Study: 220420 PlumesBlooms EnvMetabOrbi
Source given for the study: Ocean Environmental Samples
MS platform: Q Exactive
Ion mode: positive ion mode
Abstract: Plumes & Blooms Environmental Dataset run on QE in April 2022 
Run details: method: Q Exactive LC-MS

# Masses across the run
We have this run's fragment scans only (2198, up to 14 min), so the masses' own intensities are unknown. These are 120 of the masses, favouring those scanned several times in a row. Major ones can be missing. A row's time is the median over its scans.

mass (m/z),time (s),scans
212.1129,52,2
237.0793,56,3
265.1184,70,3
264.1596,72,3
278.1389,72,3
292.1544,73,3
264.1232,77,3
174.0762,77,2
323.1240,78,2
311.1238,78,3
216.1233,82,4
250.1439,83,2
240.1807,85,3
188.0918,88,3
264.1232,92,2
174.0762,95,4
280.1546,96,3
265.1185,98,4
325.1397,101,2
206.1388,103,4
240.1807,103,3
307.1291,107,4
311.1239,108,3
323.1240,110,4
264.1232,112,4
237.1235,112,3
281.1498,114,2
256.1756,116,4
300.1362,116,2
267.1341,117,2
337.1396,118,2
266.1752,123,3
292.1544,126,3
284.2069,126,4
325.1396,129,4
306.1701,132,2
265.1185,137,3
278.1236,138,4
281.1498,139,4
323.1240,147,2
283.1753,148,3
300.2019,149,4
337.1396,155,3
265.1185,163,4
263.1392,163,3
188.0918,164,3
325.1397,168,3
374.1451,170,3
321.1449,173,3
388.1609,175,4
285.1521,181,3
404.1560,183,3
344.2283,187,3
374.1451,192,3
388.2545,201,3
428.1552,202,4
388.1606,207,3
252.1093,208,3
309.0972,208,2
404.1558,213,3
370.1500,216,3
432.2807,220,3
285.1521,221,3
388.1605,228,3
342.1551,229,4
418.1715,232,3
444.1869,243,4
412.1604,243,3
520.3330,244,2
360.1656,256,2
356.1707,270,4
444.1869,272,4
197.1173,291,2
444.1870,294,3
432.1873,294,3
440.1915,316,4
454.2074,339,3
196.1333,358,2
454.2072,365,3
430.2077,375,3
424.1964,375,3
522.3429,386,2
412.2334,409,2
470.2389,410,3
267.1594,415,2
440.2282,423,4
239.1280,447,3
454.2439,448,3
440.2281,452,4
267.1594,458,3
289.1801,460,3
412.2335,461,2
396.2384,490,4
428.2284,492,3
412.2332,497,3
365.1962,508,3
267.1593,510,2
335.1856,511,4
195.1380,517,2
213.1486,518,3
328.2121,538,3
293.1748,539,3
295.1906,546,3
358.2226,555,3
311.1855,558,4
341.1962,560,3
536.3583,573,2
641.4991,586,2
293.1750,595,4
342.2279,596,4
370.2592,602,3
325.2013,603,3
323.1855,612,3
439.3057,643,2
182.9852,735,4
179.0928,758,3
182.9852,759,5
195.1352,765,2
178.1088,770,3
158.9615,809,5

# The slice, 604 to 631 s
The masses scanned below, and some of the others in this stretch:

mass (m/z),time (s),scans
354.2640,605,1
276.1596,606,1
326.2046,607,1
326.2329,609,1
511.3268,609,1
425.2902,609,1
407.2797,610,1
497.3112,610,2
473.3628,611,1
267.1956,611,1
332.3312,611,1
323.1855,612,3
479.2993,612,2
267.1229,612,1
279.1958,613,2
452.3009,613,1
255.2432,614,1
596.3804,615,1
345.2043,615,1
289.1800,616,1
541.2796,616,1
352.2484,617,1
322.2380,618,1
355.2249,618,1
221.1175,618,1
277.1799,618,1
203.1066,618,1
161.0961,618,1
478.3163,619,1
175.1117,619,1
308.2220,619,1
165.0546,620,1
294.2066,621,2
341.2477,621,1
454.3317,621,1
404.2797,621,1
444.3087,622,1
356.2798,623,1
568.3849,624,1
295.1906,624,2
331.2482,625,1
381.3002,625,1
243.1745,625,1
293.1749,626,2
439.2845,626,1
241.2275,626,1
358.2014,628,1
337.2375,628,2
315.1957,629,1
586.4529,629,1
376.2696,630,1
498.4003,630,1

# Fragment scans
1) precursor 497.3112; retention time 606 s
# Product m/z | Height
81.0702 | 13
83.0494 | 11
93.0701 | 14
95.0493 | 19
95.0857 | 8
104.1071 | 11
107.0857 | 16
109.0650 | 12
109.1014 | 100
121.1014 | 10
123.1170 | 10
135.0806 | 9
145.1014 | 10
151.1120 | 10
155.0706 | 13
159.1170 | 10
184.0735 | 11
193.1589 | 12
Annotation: Ion C27H45O8+, likely [M+H]+ of C27H44O8; structure open. (p = 0.85).
Peaks:
  81.0702 = C6H9+
  83.0494 = C5H7O+
  93.0701 = C7H9+
  95.0493 = C6H7O+
  95.0857 = C7H11+
  107.0857 = C8H11+
  109.0650 = C7H9O+
  109.1014 = C8H13+
  121.1014 = C9H13+
  123.1170 = C9H15+
  135.0806 = C9H11O+
  151.1120 = C10H15O+
  155.0706 = C8H11O3+
  159.1170 = C12H15+
  193.1589 = C13H21O+

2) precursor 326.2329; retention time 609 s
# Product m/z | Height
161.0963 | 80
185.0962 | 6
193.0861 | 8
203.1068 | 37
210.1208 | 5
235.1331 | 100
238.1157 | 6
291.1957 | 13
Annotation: Ion C18H32NO4+, likely [M+NH4]+ of C18H28O4; structure open. Much of the strong signal is not assigned to this ion.

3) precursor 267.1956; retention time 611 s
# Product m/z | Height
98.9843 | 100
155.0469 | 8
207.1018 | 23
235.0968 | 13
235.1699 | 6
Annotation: Ion formula probably C16H27O3+. A better scan would help confirm this. Much of the strong signal is not assigned to this ion.

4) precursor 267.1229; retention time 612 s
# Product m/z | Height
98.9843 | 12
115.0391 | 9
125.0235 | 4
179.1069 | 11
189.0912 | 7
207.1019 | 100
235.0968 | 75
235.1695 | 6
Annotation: Ion C14H19O5+, likely [M+H]+ of C14H18O5; structure open. (p = 0.87).
Peaks:
  115.0391 = C5H7O3+
  125.0235 = C6H5O3+
  179.1069 = C11H15O2+
  189.0912 = C12H13O2+
  207.1019 = C12H15O3+
  235.0968 = C13H15O4+

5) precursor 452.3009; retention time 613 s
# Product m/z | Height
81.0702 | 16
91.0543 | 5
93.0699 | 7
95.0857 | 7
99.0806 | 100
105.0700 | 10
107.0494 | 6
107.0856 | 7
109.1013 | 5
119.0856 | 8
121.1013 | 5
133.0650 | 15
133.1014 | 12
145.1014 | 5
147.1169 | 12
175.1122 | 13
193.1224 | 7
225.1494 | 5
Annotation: Ion formula C25H42NO6+; adduct and structure open. (p = 0.99).
Peaks:
  81.0702 = C6H9+
  91.0543 = C7H7+
  93.0699 = C7H9+
  95.0857 = C7H11+
  99.0806 = C6H11O+
  105.0700 = C8H9+
  107.0494 = C7H7O+
  107.0856 = C8H11+
  109.1013 = C8H13+
  119.0856 = C9H11+
  121.1013 = C9H13+
  133.0650 = C9H9O+
  147.1169 = C11H15+
  175.1122 = C12H15O+
  193.1224 = C12H17O2+
  225.1494 = C13H21O3+

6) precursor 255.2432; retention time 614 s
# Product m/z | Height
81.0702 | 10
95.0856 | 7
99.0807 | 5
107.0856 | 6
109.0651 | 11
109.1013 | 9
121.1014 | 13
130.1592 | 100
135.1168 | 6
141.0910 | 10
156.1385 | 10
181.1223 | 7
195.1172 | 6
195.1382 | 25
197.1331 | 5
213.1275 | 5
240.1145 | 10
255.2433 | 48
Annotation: Ion C15H31N2O+, likely [M+H]+ of C15H30N2O; structure open. (p = 0.92). Class: Organic carbonic acids and derivatives. A better scan would help confirm this.
Candidates for C15H30N2O [M+H]+, with the chance of each:
  1,1-dibutyl-3-cyclohexylurea, CCCCN(CCCC)C(=O)NC1CCCCC1 29%
  3-cyclohexyl-1,1-bis(2-methylpropyl)urea, CC(C)CN(CC(C)C)C(=O)NC1CCCCC1 16%
  other 55%
Peaks:
  81.0702 = C6H9+
  95.0856 = C7H11+
  99.0807 = C6H11O+
  107.0856 = C8H11+
  109.0651 = C7H9O+
  109.1013 = C8H13+
  121.1014 = C9H13+
  130.1592 = C8H20N+
  135.1168 = C10H15+
  156.1385 = C9H18NO+
  255.2433 = C15H31N2O+ precursor

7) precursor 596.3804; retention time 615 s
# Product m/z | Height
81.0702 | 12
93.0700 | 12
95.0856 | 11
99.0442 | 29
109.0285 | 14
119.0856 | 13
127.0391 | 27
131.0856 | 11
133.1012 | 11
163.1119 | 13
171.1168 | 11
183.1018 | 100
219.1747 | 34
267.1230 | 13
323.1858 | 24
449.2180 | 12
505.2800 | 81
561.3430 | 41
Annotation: Precursor loses H2O + NH3 to 561.3430. By mass alone: 171.1168 C13H15+, 163.1119 C11H15O+, 131.0856 C10H11+, 127.0391 C6H7O3+, 119.0856 C9H11+, 109.0285 C6H5O2+, 99.0442 C5H7O2+, 95.0856 C7H11+, 93.0700 C7H9+, 81.0702 C6H9+. Formula candidates: C32H54NO9+ 0.46.

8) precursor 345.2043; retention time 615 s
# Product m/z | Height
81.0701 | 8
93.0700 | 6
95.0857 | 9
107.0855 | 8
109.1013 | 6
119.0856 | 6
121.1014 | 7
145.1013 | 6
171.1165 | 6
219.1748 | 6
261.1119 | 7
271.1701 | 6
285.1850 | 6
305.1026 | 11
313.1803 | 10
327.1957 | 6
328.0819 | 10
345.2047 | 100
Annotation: Ion formula probably C19H30NaO4+. This ion alone may not settle the call. (p = 0.66).
Peaks:
  81.0701 = C6H9+
  93.0700 = C7H9+
  95.0857 = C7H11+
  107.0855 = C8H11+
  109.1013 = C8H13+
  119.0856 = C9H11+
  121.1014 = C9H13+
  171.1165 = C13H15+
  219.1748 = C15H23O+
  271.1701 = C18H23O2+
  285.1850 = C19H25O2+
  345.2047 = C19H30NaO4+ precursor

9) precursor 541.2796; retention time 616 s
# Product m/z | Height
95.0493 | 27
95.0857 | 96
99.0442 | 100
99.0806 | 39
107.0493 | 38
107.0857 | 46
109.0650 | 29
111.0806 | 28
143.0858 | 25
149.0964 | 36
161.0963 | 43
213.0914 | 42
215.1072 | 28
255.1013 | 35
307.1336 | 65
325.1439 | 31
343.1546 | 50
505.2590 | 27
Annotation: Ion formula C31H41O8+; adduct and structure open. (p = 0.99).
Peaks:
  95.0493 = C6H7O+
  95.0857 = C7H11+
  99.0442 = C5H7O2+
  99.0806 = C6H11O+
  107.0493 = C7H7O+
  107.0857 = C8H11+
  109.0650 = C7H9O+
  111.0806 = C7H11O+
  143.0858 = C11H11+
  149.0964 = C10H13O+
  161.0963 = C11H13O+
  213.0914 = C14H13O2+
  215.1072 = C14H15O2+
  255.1013 = C16H15O3+
  307.1336 = C20H19O3+
  325.1439 = C20H21O4+
  343.1546 = C20H23O5+
  505.2590 = C31H37O6+

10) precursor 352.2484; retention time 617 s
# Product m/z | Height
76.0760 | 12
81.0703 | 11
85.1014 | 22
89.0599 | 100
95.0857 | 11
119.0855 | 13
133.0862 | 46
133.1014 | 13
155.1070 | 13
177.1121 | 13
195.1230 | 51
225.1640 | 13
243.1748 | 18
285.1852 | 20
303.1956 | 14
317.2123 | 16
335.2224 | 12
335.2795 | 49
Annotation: Ion C20H34NO4+, likely [M+NH4]+ of C20H30O4; structure open. (p = 0.89).
Peaks:
  81.0703 = C6H9+
  85.1014 = C6H13+
  95.0857 = C7H11+
  119.0855 = C9H11+
  155.1070 = C9H15O2+
  225.1640 = C17H21+
  243.1748 = C17H23O+
  285.1852 = C19H25O2+
  303.1956 = C19H27O3+
  317.2123 = C20H29O3+
  335.2224 = C20H31O4+

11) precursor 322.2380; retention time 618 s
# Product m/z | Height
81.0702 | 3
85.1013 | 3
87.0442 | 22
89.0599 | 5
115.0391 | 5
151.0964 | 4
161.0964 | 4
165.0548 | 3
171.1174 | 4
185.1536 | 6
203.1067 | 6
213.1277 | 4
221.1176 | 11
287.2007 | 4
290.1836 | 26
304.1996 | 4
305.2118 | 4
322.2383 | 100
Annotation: Ion formula probably C19H32NO3+. (p = 0.57).
Peaks:
  81.0702 = C6H9+
  85.1013 = C6H13+
  87.0442 = C4H7O2+
  115.0391 = C5H7O3+
  161.0964 = C11H13O+
  165.0548 = C9H9O3+
  171.1174 = C13H15+
  185.1536 = C11H21O2+
  221.1176 = C13H17O3+
  287.2007 = C19H27O2+
  305.2118 = C19H29O3+
  322.2383 = C19H32NO3+ precursor

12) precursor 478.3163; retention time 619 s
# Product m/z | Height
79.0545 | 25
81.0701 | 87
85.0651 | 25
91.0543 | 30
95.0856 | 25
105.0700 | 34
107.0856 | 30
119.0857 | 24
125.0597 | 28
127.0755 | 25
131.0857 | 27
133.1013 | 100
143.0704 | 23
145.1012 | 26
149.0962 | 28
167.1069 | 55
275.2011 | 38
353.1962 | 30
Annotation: Ion C27H44NO6+, likely [M+NH4]+ of C27H40O6; structure open. (p = 0.87).
Peaks:
  79.0545 = C6H7+
  81.0701 = C6H9+
  85.0651 = C5H9O+
  91.0543 = C7H7+
  95.0856 = C7H11+
  105.0700 = C8H9+
  107.0856 = C8H11+
  119.0857 = C9H11+
  125.0597 = C7H9O2+
  127.0755 = C7H11O2+
  131.0857 = C10H11+
  143.0704 = C7H11O3+
  149.0962 = C10H13O+
  167.1069 = C10H15O2+
  275.2011 = C18H27O2+
  353.1962 = C19H29O6+

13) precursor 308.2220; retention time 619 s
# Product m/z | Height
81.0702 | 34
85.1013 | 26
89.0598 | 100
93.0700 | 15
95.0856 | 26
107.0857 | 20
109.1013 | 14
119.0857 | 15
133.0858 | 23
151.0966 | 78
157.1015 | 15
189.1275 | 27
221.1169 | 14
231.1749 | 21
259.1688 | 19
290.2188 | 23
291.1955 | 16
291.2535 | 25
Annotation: Precursor loses NH3 to 291.1955. By mass alone: 119.0857 C9H11+, 109.1013 C8H13+, 107.0857 C8H11+, 95.0856 C7H11+, 93.0700 C7H9+, 89.0598 C4H9O2+, 85.1013 C6H13+, 81.0702 C6H9+. Commonly read as 89.0598 (polyethylene glycol unit), though other structures fit.

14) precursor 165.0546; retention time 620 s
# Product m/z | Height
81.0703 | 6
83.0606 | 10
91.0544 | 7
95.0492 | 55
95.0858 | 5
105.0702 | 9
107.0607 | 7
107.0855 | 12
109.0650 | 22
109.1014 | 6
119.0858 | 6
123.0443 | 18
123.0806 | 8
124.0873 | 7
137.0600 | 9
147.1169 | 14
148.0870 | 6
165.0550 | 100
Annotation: Ion formula C9H9O3+; adduct and structure open. (p = 1.00).
Peaks:
  81.0703 = C6H9+
  91.0544 = C7H7+
  95.0492 = C6H7O+
  109.0650 = C7H9O+
  123.0443 = C7H7O2+
  137.0600 = C8H9O2+
  165.0550 = C9H9O3+ precursor

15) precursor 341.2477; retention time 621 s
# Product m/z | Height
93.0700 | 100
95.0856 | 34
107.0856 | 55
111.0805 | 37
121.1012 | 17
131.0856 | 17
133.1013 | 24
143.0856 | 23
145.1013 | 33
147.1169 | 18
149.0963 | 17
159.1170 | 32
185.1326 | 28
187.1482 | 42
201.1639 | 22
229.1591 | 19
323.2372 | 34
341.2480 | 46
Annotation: Ion formula C23H33O2+; adduct and structure open. (p = 1.00).
Peaks:
  93.0700 = C7H9+
  95.0856 = C7H11+
  107.0856 = C8H11+
  111.0805 = C7H11O+
  121.1012 = C9H13+
  131.0856 = C10H11+
  143.0856 = C11H11+
  147.1169 = C11H15+
  149.0963 = C10H13O+
  159.1170 = C12H15+
  185.1326 = C14H17+
  187.1482 = C14H19+
  201.1639 = C15H21+
  229.1591 = C16H21O+
  323.2372 = C23H31O+
  341.2480 = C23H33O2+ precursor

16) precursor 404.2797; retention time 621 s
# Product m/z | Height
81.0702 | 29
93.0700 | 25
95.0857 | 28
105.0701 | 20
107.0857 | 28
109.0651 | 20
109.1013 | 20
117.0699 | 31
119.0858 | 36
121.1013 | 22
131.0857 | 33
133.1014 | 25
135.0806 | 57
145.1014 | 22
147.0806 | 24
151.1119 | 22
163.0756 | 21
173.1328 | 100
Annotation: Ion formula C24H38NO4+; adduct and structure open. (p = 1.00).
Peaks:
  81.0702 = C6H9+
  93.0700 = C7H9+
  95.0857 = C7H11+
  105.0701 = C8H9+
  107.0857 = C8H11+
  109.0651 = C7H9O+
  109.1013 = C8H13+
  117.0699 = C9H9+
  119.0858 = C9H11+
  121.1013 = C9H13+
  131.0857 = C10H11+
  135.0806 = C9H11O+
  147.0806 = C10H11O+
  151.1119 = C10H15O+
  163.0756 = C10H11O2+
  173.1328 = C13H17+

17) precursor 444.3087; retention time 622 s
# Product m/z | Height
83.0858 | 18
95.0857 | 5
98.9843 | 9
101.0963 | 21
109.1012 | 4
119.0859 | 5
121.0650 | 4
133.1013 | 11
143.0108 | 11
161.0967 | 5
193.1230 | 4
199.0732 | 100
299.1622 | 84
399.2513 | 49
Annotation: Ion C20H47NO7P+, likely [M+NH4]+ of C20H43O7P; structure open. (p = 0.82).
Candidates for C20H43O7P [M+NH4]+, with the chance of each:
  CCCCCCOCCOP(=O)(OCCOCCCC)OCCOCCCC (in silico) 10%
  other 90%
Peaks:
  83.0858 = C6H11+
  95.0857 = C7H11+
  98.9843 = H4O4P+
  101.0963 = C6H13O+
  109.1012 = C8H13+
  119.0859 = C9H11+
  121.0650 = C8H9O+
  143.0108 = C2H8O5P+
  161.0967 = C11H13O+
  193.1230 = C12H17O2+
  199.0732 = C6H16O5P+
  299.1622 = C12H28O6P+
  399.2513 = C18H40O7P+

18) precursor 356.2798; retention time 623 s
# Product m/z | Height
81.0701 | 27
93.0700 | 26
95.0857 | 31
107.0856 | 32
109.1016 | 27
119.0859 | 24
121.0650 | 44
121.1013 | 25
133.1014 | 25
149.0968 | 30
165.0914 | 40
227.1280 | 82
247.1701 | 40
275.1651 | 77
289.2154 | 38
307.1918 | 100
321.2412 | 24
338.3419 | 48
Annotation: Ion C20H38NO4+, likely [M+NH4]+ of C20H34O4; structure open. A better scan would help confirm this. (p = 0.90).
Candidates for C20H34O4 [M+NH4]+, with the chance of each:
  aphidicolin, CC1(CO)C(O)CCC2(C)C1CCC1CC3CC12CCC3(O)CO 11%
  other 89%
Peaks:
  81.0701 = C6H9+
  93.0700 = C7H9+
  95.0857 = C7H11+
  107.0856 = C8H11+
  109.1016 = C8H13+
  119.0859 = C9H11+
  121.0650 = C8H9O+
  121.1013 = C9H13+
  149.0968 = C10H13O+
  165.0914 = C10H13O2+
  227.1280 = C12H19O4+

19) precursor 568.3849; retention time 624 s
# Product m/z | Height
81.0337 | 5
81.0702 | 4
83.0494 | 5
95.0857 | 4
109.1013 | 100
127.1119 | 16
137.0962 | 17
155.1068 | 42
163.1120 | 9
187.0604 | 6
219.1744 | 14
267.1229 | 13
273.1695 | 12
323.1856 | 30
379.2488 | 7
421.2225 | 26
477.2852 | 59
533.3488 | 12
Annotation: Ion C31H54NO8+, likely [M+NH4]+ of C31H50O8; structure open. (p = 0.87).
Peaks:
  81.0337 = C5H5O+
  81.0702 = C6H9+
  83.0494 = C5H7O+
  95.0857 = C7H11+
  109.1013 = C8H13+
  127.1119 = C8H15O+
  137.0962 = C9H13O+
  155.1068 = C9H15O2+
  163.1120 = C11H15O+
  187.0604 = C8H11O5+
  219.1744 = C15H23O+
  267.1229 = C14H19O5+
  273.1695 = C14H25O5+
  323.1856 = C18H27O5+
  379.2488 = C22H35O5+
  533.3488 = C31H49O7+

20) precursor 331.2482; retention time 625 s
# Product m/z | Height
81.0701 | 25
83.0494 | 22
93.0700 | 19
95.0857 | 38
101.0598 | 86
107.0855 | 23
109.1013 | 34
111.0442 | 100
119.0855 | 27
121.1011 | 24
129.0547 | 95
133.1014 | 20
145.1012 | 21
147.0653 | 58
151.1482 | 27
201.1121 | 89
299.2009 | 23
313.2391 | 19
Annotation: Ion C18H35O5+, likely [M+H]+ of C18H34O5; structure open. (p = 0.98).
Peaks:
  81.0701 = C6H9+
  83.0494 = C5H7O+
  93.0700 = C7H9+
  95.0857 = C7H11+
  101.0598 = C5H9O2+
  107.0855 = C8H11+
  109.1013 = C8H13+
  111.0442 = C6H7O2+
  119.0855 = C9H11+
  121.1011 = C9H13+
  129.0547 = C6H9O3+
  147.0653 = C6H11O4+
  151.1482 = C11H19+
  201.1121 = C10H17O4+

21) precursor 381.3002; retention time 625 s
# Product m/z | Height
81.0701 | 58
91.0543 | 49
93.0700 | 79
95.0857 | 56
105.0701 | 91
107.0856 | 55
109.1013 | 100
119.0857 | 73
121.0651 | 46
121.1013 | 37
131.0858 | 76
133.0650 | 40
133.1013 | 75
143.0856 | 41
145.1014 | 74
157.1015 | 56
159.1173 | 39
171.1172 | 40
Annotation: Ion formula probably C23H41O4+. (p = 0.64).
Peaks:
  81.0701 = C6H9+
  91.0543 = C7H7+
  93.0700 = C7H9+
  95.0857 = C7H11+
  105.0701 = C8H9+
  107.0856 = C8H11+
  109.1013 = C8H13+
  119.0857 = C9H11+
  121.0651 = C8H9O+
  121.1013 = C9H13+
  131.0858 = C10H11+
  133.0650 = C9H9O+
  143.0856 = C11H11+
  157.1015 = C12H13+
  159.1173 = C12H15+
  171.1172 = C13H15+

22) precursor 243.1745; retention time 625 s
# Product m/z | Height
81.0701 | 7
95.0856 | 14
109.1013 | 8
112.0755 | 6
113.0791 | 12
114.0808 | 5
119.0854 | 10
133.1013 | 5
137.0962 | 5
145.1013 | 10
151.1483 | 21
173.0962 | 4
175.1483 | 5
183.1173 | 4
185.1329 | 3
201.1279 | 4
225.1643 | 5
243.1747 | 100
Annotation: Ion formula C17H23O+; adduct and structure open. (p = 1.00).
Peaks:
  81.0701 = C6H9+
  95.0856 = C7H11+
  109.1013 = C8H13+
  119.0854 = C9H11+
  137.0962 = C9H13O+
  151.1483 = C11H19+
  173.0962 = C12H13O+
  175.1483 = C13H19+
  183.1173 = C14H15+
  185.1329 = C14H17+
  201.1279 = C14H17O+
  225.1643 = C17H21+
  243.1747 = C17H23O+ precursor

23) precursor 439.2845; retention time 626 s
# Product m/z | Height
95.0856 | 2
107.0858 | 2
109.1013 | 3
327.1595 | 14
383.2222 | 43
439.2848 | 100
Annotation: Ion C28H39O4+, likely [M+H]+ of C28H38O4; structure open. (p = 0.83).
Peaks:
  95.0856 = C7H11+
  107.0858 = C8H11+
  109.1013 = C8H13+
  327.1595 = C20H23O4+
  383.2222 = C24H31O4+
  439.2848 = C28H39O4+ precursor

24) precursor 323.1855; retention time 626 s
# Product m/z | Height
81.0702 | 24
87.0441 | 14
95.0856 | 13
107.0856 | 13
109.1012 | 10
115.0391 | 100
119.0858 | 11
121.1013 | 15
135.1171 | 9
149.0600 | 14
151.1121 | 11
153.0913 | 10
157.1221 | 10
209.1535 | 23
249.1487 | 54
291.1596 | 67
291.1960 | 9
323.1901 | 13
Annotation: Ion C18H27O5+, likely [M+H]+ of C18H26O5; structure open. (p = 0.83).
Peaks:
  81.0702 = C6H9+
  87.0441 = C4H7O2+
  95.0856 = C7H11+
  107.0856 = C8H11+
  109.1012 = C8H13+
  115.0391 = C5H7O3+
  119.0858 = C9H11+
  121.1013 = C9H13+
  135.1171 = C10H15+
  149.0600 = C9H9O2+
  151.1121 = C10H15O+
  153.0913 = C9H13O2+
  157.1221 = C9H17O2+
  209.1535 = C13H21O2+
  249.1487 = C15H21O3+
  291.1596 = C17H23O4+

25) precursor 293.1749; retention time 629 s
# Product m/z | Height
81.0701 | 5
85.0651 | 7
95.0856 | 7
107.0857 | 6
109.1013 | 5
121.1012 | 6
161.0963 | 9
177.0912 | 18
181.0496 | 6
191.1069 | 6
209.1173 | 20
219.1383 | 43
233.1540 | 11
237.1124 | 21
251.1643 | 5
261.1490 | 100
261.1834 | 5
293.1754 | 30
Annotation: Ion C17H25O4+, likely [M+H]+ of C17H24O4; structure open. (p = 0.83).
Peaks:
  81.0701 = C6H9+
  85.0651 = C5H9O+
  95.0856 = C7H11+
  107.0857 = C8H11+
  109.1013 = C8H13+
  121.1012 = C9H13+
  161.0963 = C11H13O+
  177.0912 = C11H13O2+
  181.0496 = C9H9O4+
  191.1069 = C12H15O2+
  209.1173 = C12H17O3+
  219.1383 = C14H19O2+
  233.1540 = C15H21O2+
  237.1124 = C13H17O4+
  251.1643 = C15H23O3+
  261.1490 = C16H21O3+
  293.1754 = C17H25O4+ precursor

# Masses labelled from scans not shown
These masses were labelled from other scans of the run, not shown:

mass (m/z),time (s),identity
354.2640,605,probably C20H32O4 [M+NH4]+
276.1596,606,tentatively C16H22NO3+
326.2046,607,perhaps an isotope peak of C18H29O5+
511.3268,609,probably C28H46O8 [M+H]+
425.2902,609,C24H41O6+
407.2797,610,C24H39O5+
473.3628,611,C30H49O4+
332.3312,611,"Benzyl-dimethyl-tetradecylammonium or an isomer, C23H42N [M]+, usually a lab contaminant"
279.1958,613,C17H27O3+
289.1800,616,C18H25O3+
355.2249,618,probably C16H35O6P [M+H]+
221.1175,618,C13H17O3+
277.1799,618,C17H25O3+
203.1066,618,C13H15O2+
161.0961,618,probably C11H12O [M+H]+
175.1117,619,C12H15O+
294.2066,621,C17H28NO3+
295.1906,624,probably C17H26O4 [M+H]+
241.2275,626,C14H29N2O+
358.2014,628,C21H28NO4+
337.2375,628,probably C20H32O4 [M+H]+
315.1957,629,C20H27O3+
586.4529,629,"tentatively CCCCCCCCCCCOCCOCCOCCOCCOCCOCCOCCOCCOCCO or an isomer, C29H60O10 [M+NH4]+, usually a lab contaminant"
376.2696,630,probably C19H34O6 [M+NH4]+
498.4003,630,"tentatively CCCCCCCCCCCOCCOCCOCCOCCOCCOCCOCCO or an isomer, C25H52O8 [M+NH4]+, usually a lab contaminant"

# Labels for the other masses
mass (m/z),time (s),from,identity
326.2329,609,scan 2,probably C18H28O4 [M+NH4]+ (the spectrum may be mixed)
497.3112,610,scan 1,probably C27H44O8 [M+H]+
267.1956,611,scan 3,tentatively C16H27O3+ (the spectrum may be mixed)
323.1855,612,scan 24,probably C18H26O5 [M+H]+
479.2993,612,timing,probably [M+H-H2O]+ of the molecule that gives 497.3112 (C27H44O8)
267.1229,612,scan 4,probably C14H18O5 [M+H]+
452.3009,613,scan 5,C25H42NO6+
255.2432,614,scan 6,probably C15H30N2O [M+H]+
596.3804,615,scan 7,unassigned
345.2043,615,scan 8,tentatively C19H30NaO4+
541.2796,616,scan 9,C31H41O8+
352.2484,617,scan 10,probably C20H30O4 [M+NH4]+
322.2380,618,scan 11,tentatively C19H32NO3+
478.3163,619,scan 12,probably C27H40O6 [M+NH4]+
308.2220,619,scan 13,unassigned
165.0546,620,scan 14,C9H9O3+
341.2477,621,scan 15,C23H33O2+
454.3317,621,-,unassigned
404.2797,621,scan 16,C24H38NO4+
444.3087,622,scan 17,probably C20H43O7P [M+NH4]+
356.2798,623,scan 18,probably C20H34O4 [M+NH4]+
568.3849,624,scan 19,probably C31H50O8 [M+NH4]+
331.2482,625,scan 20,probably C18H34O5 [M+H]+
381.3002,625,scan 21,tentatively C23H41O4+
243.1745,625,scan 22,C17H23O+
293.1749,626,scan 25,probably C17H24O4 [M+H]+
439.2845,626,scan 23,probably C28H38O4 [M+H]+

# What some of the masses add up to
- At 610 s, 2 masses probably come from one molecule, C27H44O8: 497.3112 [M+H]+ and 479.2993 [M+H-H2O]+.